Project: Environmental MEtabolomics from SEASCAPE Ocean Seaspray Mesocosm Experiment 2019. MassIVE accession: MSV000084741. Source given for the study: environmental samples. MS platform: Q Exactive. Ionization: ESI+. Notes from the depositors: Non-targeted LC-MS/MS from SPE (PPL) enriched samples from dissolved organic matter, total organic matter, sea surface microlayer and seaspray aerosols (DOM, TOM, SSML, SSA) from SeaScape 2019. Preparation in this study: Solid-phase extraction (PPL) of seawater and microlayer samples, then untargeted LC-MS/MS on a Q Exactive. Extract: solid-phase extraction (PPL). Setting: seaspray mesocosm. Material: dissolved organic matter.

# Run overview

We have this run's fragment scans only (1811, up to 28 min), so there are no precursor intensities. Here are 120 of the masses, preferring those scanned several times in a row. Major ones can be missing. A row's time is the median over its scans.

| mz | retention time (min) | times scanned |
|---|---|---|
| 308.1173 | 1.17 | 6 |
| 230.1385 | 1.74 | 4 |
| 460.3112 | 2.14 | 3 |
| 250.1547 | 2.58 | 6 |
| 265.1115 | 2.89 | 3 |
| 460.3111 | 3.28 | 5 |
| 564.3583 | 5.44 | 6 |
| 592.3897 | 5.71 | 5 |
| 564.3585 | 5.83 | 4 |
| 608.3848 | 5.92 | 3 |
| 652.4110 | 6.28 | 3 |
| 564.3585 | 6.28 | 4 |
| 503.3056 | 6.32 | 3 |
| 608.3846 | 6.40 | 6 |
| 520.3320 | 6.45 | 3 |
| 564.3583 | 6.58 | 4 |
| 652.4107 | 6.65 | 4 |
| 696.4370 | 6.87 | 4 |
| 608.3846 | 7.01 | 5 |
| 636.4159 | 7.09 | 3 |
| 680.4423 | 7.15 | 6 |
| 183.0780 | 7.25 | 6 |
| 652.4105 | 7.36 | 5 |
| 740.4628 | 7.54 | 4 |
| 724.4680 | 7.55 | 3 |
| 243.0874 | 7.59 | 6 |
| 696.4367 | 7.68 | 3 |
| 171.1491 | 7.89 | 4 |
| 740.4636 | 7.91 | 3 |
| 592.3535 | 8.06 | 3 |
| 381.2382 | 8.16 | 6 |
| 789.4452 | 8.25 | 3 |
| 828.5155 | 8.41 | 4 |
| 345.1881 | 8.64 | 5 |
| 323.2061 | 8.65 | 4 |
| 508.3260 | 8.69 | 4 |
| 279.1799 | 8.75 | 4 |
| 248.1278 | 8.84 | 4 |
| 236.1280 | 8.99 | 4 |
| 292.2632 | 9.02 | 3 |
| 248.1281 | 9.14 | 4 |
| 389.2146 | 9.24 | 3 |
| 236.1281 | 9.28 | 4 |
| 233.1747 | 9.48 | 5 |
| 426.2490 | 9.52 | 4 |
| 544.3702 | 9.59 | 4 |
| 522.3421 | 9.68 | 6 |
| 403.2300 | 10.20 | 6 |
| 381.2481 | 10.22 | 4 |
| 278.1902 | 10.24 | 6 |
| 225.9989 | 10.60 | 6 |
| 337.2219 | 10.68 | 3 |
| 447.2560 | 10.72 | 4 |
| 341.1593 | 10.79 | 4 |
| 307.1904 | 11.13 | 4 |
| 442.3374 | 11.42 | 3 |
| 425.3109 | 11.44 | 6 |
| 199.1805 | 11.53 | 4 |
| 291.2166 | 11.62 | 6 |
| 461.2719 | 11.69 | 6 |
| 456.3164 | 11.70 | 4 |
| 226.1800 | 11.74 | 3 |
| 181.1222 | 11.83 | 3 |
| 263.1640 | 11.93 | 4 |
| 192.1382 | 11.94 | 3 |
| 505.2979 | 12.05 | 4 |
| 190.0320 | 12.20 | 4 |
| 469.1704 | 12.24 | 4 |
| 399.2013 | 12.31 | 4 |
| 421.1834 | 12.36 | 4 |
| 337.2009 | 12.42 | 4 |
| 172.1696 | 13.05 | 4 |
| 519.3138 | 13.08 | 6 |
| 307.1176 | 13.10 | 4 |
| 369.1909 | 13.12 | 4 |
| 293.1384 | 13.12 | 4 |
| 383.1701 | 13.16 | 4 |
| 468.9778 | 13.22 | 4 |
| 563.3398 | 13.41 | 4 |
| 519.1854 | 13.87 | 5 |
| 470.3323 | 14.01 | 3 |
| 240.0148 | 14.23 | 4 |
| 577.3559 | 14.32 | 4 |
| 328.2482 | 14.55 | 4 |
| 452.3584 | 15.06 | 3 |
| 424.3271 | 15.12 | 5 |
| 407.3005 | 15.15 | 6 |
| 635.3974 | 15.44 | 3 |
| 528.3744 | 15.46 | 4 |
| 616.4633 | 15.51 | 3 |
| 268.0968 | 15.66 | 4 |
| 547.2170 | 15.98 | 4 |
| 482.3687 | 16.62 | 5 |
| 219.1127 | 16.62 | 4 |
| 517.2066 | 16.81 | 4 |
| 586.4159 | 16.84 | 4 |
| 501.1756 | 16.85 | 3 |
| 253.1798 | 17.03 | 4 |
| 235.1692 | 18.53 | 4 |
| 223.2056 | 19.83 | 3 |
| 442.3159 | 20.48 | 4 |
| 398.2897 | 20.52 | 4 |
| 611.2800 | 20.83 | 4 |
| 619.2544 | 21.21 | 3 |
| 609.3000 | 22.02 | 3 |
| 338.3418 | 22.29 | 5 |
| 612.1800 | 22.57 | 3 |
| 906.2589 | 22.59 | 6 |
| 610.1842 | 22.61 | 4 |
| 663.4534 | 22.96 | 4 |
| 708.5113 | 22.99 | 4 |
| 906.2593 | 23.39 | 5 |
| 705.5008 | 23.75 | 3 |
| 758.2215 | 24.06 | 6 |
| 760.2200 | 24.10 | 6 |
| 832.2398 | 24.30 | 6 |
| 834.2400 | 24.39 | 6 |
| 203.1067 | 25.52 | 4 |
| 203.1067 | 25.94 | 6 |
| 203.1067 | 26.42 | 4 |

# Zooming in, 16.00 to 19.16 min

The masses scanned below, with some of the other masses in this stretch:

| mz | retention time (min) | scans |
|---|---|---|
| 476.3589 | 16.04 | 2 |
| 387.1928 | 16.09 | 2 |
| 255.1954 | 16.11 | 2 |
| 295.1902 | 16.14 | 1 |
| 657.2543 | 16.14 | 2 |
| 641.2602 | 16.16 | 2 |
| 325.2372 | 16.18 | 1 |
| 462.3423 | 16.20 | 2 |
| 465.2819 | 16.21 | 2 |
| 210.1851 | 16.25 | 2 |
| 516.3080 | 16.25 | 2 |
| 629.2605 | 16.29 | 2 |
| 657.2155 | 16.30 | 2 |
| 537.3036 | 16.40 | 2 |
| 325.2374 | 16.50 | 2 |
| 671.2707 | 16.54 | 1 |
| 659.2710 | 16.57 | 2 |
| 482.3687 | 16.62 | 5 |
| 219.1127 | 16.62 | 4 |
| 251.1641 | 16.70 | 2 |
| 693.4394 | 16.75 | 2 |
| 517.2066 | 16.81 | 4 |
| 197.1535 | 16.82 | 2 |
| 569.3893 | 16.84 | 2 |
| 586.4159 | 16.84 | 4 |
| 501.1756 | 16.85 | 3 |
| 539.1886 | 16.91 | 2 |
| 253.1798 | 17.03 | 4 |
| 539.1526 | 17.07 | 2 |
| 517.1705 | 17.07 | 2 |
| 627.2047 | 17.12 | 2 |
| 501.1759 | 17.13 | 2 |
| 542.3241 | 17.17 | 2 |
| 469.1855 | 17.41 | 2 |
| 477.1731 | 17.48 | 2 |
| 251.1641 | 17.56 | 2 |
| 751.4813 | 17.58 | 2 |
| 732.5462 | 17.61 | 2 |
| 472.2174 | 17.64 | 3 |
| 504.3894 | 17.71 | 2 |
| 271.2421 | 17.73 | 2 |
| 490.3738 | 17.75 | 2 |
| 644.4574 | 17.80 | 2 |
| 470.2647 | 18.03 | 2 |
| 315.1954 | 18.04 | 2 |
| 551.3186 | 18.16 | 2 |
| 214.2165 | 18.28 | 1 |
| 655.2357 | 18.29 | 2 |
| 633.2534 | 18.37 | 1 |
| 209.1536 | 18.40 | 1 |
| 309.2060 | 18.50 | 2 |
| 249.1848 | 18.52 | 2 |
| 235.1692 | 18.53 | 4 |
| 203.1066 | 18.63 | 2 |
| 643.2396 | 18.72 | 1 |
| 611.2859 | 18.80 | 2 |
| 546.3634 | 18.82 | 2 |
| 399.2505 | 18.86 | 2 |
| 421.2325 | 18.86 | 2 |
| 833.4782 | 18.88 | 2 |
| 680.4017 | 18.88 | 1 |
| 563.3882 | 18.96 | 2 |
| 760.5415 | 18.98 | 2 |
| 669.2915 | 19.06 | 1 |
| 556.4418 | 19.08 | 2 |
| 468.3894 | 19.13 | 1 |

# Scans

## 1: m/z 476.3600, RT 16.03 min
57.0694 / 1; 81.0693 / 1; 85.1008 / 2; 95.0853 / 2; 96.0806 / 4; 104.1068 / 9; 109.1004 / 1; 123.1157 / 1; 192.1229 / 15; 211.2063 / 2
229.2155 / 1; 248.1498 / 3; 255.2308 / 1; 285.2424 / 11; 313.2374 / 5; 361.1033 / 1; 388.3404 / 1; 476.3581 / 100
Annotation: Tentative composition C25H50NO7+.
Chance of each structure for C25H49NO7 [M+H]+: 15% CCCCCCCCCCCCCC(=O)OCC(O)COCC(OCC[N+](C)(C)C)C(=O)[O-] (in silico); 85% not listed

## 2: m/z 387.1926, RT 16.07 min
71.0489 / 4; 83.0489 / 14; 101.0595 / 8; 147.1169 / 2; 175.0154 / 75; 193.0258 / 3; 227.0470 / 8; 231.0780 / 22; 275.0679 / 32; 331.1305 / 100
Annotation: Mass differences fit C4H8 to 331.1305. Fragments with one fitting formula: 101.0595 C5H9O2+, 83.0489 C5H7O+. Tentative formulas, best first: C19H32O6P+ 0.53; C24H28NaO3+ 0.09.

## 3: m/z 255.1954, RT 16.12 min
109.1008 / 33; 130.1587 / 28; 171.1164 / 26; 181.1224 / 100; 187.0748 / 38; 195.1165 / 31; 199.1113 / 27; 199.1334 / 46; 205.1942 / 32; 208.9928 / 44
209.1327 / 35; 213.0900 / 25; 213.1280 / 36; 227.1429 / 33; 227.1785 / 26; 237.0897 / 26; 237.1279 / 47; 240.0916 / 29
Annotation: Mass differences fit C4H8 to 199.1334. Likely formula C15H26O3 ([M+H]+, ion C15H27O3+).

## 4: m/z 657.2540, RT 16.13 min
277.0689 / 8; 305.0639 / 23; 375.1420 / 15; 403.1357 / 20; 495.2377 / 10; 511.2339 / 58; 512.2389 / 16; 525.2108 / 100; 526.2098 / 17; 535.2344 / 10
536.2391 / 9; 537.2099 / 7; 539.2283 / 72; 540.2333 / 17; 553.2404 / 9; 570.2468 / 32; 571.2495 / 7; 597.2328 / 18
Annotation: Mass differences fit C2H4O2 to 597.2328, C5H8O4 to 525.2108.

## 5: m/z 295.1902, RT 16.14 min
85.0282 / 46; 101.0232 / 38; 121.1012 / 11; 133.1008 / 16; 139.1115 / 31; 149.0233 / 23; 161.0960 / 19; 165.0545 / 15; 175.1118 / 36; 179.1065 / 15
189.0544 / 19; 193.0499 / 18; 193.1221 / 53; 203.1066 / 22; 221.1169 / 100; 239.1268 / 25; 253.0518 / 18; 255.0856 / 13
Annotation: Mass differences fit C4H8 to 239.1268. Likely formula C17H26O4 ([M+H]+, ion C17H27O4+).

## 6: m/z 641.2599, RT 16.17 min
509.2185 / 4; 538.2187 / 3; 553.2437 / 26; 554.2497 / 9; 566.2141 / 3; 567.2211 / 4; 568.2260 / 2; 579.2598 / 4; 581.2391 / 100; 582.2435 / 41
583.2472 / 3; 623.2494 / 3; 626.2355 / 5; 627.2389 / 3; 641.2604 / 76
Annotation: Mass differences fit C2H4O2 to 581.2391. Likely formula C35H36N4O8 ([M+H]+, ion C35H37N4O8+). Likely class: Tetrapyrroles and derivatives.

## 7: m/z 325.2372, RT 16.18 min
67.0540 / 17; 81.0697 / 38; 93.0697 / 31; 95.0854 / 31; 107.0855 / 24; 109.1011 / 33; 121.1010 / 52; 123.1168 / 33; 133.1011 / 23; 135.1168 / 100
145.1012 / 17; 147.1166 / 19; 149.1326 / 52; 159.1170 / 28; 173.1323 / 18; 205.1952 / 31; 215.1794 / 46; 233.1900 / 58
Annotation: Likely the lipid MG 16:3 (C19H32O4, [M+H]+).

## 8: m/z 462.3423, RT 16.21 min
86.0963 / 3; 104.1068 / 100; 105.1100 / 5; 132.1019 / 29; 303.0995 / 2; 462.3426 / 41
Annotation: [M+H]+ of C24H47NO7; a weak lead is LDGCC 14:0, CCCCCCCCCCCCCC(=O)OCC(O)COC(OCC[N+](C)(C)C)C(=O)[O-] or something close to it.

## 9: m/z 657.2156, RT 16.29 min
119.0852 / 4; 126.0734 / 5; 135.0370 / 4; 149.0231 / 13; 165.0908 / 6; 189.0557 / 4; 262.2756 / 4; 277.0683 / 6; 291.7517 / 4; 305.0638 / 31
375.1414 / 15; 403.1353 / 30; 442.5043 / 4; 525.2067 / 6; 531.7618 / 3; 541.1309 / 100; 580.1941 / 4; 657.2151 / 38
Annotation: Likely formula C31H38O14 ([M+Na]+, ion C31H38NaO14+).

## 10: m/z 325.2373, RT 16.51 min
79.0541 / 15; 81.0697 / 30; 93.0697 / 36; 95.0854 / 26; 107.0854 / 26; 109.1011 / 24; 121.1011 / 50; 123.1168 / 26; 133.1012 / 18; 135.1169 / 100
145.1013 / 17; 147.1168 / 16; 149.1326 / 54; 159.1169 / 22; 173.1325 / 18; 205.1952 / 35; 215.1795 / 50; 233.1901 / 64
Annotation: Likely the lipid MG 16:3 (C19H32O4, [M+H]+).

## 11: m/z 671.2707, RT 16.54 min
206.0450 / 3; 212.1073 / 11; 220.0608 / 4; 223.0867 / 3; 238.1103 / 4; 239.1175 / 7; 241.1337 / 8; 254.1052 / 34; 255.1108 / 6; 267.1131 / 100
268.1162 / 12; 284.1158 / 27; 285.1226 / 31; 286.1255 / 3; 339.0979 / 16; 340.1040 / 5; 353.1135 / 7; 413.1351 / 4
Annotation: Tentative composition C36H39N4O9+.

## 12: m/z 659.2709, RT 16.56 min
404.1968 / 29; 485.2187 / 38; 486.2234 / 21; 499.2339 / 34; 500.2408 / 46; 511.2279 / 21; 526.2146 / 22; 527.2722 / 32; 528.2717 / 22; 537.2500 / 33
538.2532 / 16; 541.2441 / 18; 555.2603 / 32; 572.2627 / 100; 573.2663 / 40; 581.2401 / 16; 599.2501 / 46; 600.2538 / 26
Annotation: Mass differences fit C2H4O2 to 599.2501. Likely formula C35H38N4O9 ([M+H]+, ion C35H39N4O9+).

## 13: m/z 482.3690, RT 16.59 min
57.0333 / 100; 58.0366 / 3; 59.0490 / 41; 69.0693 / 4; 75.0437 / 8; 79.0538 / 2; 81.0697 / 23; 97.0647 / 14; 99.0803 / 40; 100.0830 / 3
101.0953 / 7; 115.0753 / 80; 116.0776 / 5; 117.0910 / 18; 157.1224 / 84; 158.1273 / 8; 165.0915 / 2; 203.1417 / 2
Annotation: Likely formula C24H48O8 ([M+NH4]+, ion C24H52NO8+). Likely class: Organooxygen compounds.
Chance of each structure for C24H48O8 [M+NH4]+: 22% C=CCOCC(C)OCC(C)OCC(C)OCC(C)OCC(C)OCC(C)OCC(C)O (in silico); 78% not listed

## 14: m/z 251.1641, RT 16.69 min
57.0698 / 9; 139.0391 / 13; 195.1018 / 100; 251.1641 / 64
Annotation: Mass differences fit C4H8 to 195.1018. Tentatively 3,5-Di-Tert-Butyl-4-Hydroxybenzoic Acid, CC(C)(C)c1cc(C(=O)O)cc(C(C)(C)C)c1O (C15H22O3, [M+H]+). Likely class: Benzene and substituted derivatives.
Chance of each structure for C15H22O3 [M+H]+: 57% 3,5-Di-Tert-Butyl-4-Hydroxybenzoic Acid, CC(C)(C)c1cc(C(=O)O)cc(C(C)(C)C)c1O; 43% not listed

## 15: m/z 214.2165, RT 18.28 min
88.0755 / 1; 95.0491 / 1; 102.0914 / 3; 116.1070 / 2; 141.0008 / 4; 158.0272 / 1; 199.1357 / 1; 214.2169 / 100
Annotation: Likely formula C13H27NO ([M+H]+, ion C13H28NO+).

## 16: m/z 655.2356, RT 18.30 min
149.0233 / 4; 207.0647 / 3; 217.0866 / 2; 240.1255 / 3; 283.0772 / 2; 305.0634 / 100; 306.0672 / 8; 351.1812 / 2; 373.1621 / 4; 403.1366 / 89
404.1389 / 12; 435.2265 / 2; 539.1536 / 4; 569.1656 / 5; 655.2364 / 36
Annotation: Tentative composition C32H40NaO13+.

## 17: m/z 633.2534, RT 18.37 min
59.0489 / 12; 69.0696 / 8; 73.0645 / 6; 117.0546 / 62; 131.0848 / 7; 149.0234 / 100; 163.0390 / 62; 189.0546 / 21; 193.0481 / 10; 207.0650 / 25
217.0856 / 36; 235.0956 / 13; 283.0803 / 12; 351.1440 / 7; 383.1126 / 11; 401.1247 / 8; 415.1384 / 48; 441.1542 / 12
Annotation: Likely formula C32H40O13 ([M+H]+, ion C32H41O13+).

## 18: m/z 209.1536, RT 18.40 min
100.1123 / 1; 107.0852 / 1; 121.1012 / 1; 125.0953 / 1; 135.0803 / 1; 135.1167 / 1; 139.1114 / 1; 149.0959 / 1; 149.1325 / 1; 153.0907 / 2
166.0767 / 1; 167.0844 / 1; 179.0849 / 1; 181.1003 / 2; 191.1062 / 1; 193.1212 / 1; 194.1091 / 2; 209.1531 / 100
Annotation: Mass differences fit C4H8 to 153.0907, C2H4O2 to 149.1325. Likely formula C13H20O2 ([M+H]+, ion C13H21O2+).

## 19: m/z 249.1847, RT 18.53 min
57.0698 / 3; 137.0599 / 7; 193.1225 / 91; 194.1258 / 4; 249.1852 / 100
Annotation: Mass differences fit C4H8 to 193.1225. Likely 3',5'-Bis(tert-butyl)-4'-hydroxyacetophenone, CC(=O)c1cc(C(C)(C)C)c(O)c(C(C)(C)C)c1 (C16H24O2, [M+H]+).
Chance of each structure for C16H24O2 [M+H]+: 86% 3',5'-Bis(tert-butyl)-4'-hydroxyacetophenone, CC(=O)c1cc(C(C)(C)C)c(O)c(C(C)(C)C)c1; 4% 1-(3,5-dibutyl-4-hydroxyphenyl)ethanone, CCCCc1cc(C(C)=O)cc(CCCC)c1O; 10% not listed

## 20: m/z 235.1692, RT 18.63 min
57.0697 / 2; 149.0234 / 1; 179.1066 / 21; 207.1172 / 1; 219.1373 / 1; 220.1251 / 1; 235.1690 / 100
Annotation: Mass differences fit C4H8 to 179.1066. Likely 3,5-Ditert-butyl-4-hydroxybenzaldehyde, CC(C)(C)c1cc(C=O)cc(C(C)(C)C)c1O (C15H22O2, [M+H]+).
Chance of each structure for C15H22O2 [M+H]+: 73% 3,5-Ditert-butyl-4-hydroxybenzaldehyde, CC(C)(C)c1cc(C=O)cc(C(C)(C)C)c1O; 19% 3,5-Di-tert-butylsalicylaldehyde, CC(C)(C)c1cc(C=O)c(O)c(C(C)(C)C)c1; 8% not listed

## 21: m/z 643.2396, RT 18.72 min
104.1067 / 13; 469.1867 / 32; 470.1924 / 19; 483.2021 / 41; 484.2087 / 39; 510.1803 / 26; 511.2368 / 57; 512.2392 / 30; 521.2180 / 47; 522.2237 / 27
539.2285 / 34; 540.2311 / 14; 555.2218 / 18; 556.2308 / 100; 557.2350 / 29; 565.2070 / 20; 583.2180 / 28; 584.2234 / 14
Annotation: Mass differences fit C2H4O2 to 583.2180. Likely formula C34H34N4O9 ([M+H]+, ion C34H35N4O9+).

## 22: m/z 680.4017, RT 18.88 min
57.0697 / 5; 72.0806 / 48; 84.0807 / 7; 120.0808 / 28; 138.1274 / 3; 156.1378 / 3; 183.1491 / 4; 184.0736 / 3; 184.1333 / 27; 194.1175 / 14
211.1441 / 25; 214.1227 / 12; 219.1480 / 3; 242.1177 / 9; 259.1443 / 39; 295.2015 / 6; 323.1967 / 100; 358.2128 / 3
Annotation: Fragments with one fitting formula: 120.0808 C8H10N+, 84.0807 C5H10N+, 72.0806 C4H10N+.

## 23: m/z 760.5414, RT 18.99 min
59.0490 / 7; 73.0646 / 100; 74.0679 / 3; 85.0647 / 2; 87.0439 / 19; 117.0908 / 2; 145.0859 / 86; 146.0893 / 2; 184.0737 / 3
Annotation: Fragments with one fitting formula: 145.0859 C7H13O3+, 87.0439 C4H7O2+, 73.0646 C4H9O+, 59.0490 C3H7O+.

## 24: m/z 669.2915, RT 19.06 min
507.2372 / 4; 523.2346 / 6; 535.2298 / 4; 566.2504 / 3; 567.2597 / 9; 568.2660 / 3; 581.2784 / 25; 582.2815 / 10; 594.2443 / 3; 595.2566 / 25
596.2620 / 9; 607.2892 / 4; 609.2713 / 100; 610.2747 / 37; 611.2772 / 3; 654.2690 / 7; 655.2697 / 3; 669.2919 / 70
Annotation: Mass differences fit C2H4O2 to 609.2713. Tentative formulas, best first: C40H40F3N2O4+ 0.09.

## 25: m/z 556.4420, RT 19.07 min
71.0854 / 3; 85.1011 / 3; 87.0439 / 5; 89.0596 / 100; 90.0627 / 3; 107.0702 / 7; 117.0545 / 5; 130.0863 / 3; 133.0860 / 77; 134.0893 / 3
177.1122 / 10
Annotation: Likely Octaethylene glycol monododecyl ether, CCCCCCCCCCCCOCCOCCOCCOCCOCCOCCOCCOCCO or a close isomer (C28H58O9, [M+NH4]+). Likely class: Organooxygen compounds.

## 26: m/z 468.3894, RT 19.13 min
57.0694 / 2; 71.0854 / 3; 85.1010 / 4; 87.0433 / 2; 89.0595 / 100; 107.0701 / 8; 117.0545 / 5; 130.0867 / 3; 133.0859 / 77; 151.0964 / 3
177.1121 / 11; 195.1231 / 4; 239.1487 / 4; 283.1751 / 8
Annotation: Likely formula C24H50O7 ([M+NH4]+, ion C24H54NO7+). Likely class: Organooxygen compounds.
Chance of each structure for C24H50O7 [M+NH4]+: 38% Hexaethylene glycol monododecyl ether, CCCCCCCCCCCCOCCOCCOCCOCCOCCOCCO; 5% CCCCCCCCCCC(C)OCCOCCOCCOCCOCCOCCO (in silico); 57% not listed

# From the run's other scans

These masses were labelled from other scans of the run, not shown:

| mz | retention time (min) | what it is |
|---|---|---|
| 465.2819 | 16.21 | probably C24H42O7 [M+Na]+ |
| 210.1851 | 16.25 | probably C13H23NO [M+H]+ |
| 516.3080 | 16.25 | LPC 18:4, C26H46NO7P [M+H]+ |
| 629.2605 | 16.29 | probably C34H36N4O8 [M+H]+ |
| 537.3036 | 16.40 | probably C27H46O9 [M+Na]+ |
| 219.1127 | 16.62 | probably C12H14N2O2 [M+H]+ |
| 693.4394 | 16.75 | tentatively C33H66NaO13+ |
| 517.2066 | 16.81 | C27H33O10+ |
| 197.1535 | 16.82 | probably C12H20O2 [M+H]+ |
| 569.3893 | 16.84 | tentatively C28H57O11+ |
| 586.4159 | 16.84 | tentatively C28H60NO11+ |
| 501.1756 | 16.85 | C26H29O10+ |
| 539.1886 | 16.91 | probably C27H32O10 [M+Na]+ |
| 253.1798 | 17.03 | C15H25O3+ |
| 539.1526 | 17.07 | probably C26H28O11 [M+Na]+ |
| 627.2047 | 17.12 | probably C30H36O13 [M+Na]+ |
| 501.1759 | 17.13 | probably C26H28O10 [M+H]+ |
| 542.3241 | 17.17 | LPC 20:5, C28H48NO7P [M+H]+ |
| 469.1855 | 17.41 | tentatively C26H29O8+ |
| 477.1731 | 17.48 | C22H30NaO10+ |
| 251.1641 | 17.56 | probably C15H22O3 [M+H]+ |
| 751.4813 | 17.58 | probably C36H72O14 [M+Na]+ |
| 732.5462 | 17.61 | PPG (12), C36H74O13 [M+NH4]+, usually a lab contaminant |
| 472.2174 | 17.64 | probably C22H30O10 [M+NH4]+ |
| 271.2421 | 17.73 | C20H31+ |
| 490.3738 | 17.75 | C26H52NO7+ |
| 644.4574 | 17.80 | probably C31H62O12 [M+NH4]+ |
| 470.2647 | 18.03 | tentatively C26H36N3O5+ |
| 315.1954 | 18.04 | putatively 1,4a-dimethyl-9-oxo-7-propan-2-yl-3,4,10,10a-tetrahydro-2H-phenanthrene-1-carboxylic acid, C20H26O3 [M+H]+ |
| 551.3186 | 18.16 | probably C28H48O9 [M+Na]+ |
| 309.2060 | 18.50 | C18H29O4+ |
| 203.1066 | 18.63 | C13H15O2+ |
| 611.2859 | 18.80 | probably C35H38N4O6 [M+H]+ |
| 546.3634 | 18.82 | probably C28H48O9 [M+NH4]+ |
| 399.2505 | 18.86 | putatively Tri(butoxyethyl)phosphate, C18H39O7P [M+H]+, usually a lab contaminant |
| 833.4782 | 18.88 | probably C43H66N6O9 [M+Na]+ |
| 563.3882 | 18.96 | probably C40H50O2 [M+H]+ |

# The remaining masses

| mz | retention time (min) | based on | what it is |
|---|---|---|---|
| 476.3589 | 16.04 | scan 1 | tentatively C25H50NO7+ |
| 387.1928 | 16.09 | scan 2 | unlabelled |
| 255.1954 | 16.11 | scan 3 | probably C15H26O3 [M+H]+ |
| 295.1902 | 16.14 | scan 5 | probably C17H26O4 [M+H]+ |
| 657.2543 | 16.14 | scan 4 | unlabelled |
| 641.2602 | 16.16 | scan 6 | probably C35H36N4O8 [M+H]+ |
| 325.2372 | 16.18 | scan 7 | likely MG 16:3, C19H32O4 [M+H]+ |
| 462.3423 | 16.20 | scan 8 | tentatively LDGCC 14:0 or an isomer, C24H47NO7 [M+H]+ |
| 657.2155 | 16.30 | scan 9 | probably C31H38O14 [M+Na]+ |
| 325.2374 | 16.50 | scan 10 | likely MG 16:3, C19H32O4 [M+H]+ |
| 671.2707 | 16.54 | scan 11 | tentatively C36H39N4O9+ |
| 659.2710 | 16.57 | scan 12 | probably C35H38N4O9 [M+H]+ |
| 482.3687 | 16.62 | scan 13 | probably C24H48O8 [M+NH4]+ |
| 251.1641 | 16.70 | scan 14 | tentatively 3,5-Di-Tert-Butyl-4-Hydroxybenzoic Acid, C15H22O3 [M+H]+, usually a lab contaminant |
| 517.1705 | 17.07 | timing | probably [M+H]+ of the molecule that gives 539.1526 (C26H28O11) |
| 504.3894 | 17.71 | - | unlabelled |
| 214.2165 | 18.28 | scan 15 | probably C13H27NO [M+H]+ |
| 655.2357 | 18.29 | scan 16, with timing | probably [M+Na]+ of the molecule that gives 633.2534 (C32H40O13) |
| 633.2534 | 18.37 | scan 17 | probably C32H40O13 [M+H]+ |
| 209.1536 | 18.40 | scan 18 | probably C13H20O2 [M+H]+ |
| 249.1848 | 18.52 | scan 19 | likely 3',5'-Bis(tert-butyl)-4'-hydroxyacetophenone, C16H24O2 [M+H]+, usually a lab contaminant |
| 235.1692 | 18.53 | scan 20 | likely 3,5-Ditert-butyl-4-hydroxybenzaldehyde, C15H22O2 [M+H]+, usually a lab contaminant |
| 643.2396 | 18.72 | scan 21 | probably C34H34N4O9 [M+H]+ |
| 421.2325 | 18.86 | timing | probably [M+Na]+ of the molecule that gives 399.2505 (putatively Tri(butoxyethyl)phosphate), usually a lab contaminant |
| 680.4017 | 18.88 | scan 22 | unlabelled |
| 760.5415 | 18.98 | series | likely an ethoxylated polymer, in a series with steps of C2H4O |
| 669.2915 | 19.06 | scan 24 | unlabelled |
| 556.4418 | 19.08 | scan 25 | likely Octaethylene glycol monododecyl ether or an isomer, C28H58O9 [M+NH4]+, usually a lab contaminant |
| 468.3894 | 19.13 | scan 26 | probably C24H50O7 [M+NH4]+ |

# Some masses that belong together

- At 17.07 min, 2 masses probably come from one molecule, C26H28O11: 539.1526 [M+Na]+ and 517.1705 [M+H]+.
- At 18.37 min, 2 masses probably come from one molecule, C32H40O13: 633.2534 [M+H]+ and 655.2357 [M+Na]+.
- At 18.86 min, 2 masses probably come from one molecule, putatively Tri(butoxyethyl)phosphate (C18H39O7P), usually a lab contaminant: 399.2505 [M+H]+ and 421.2325 [M+Na]+.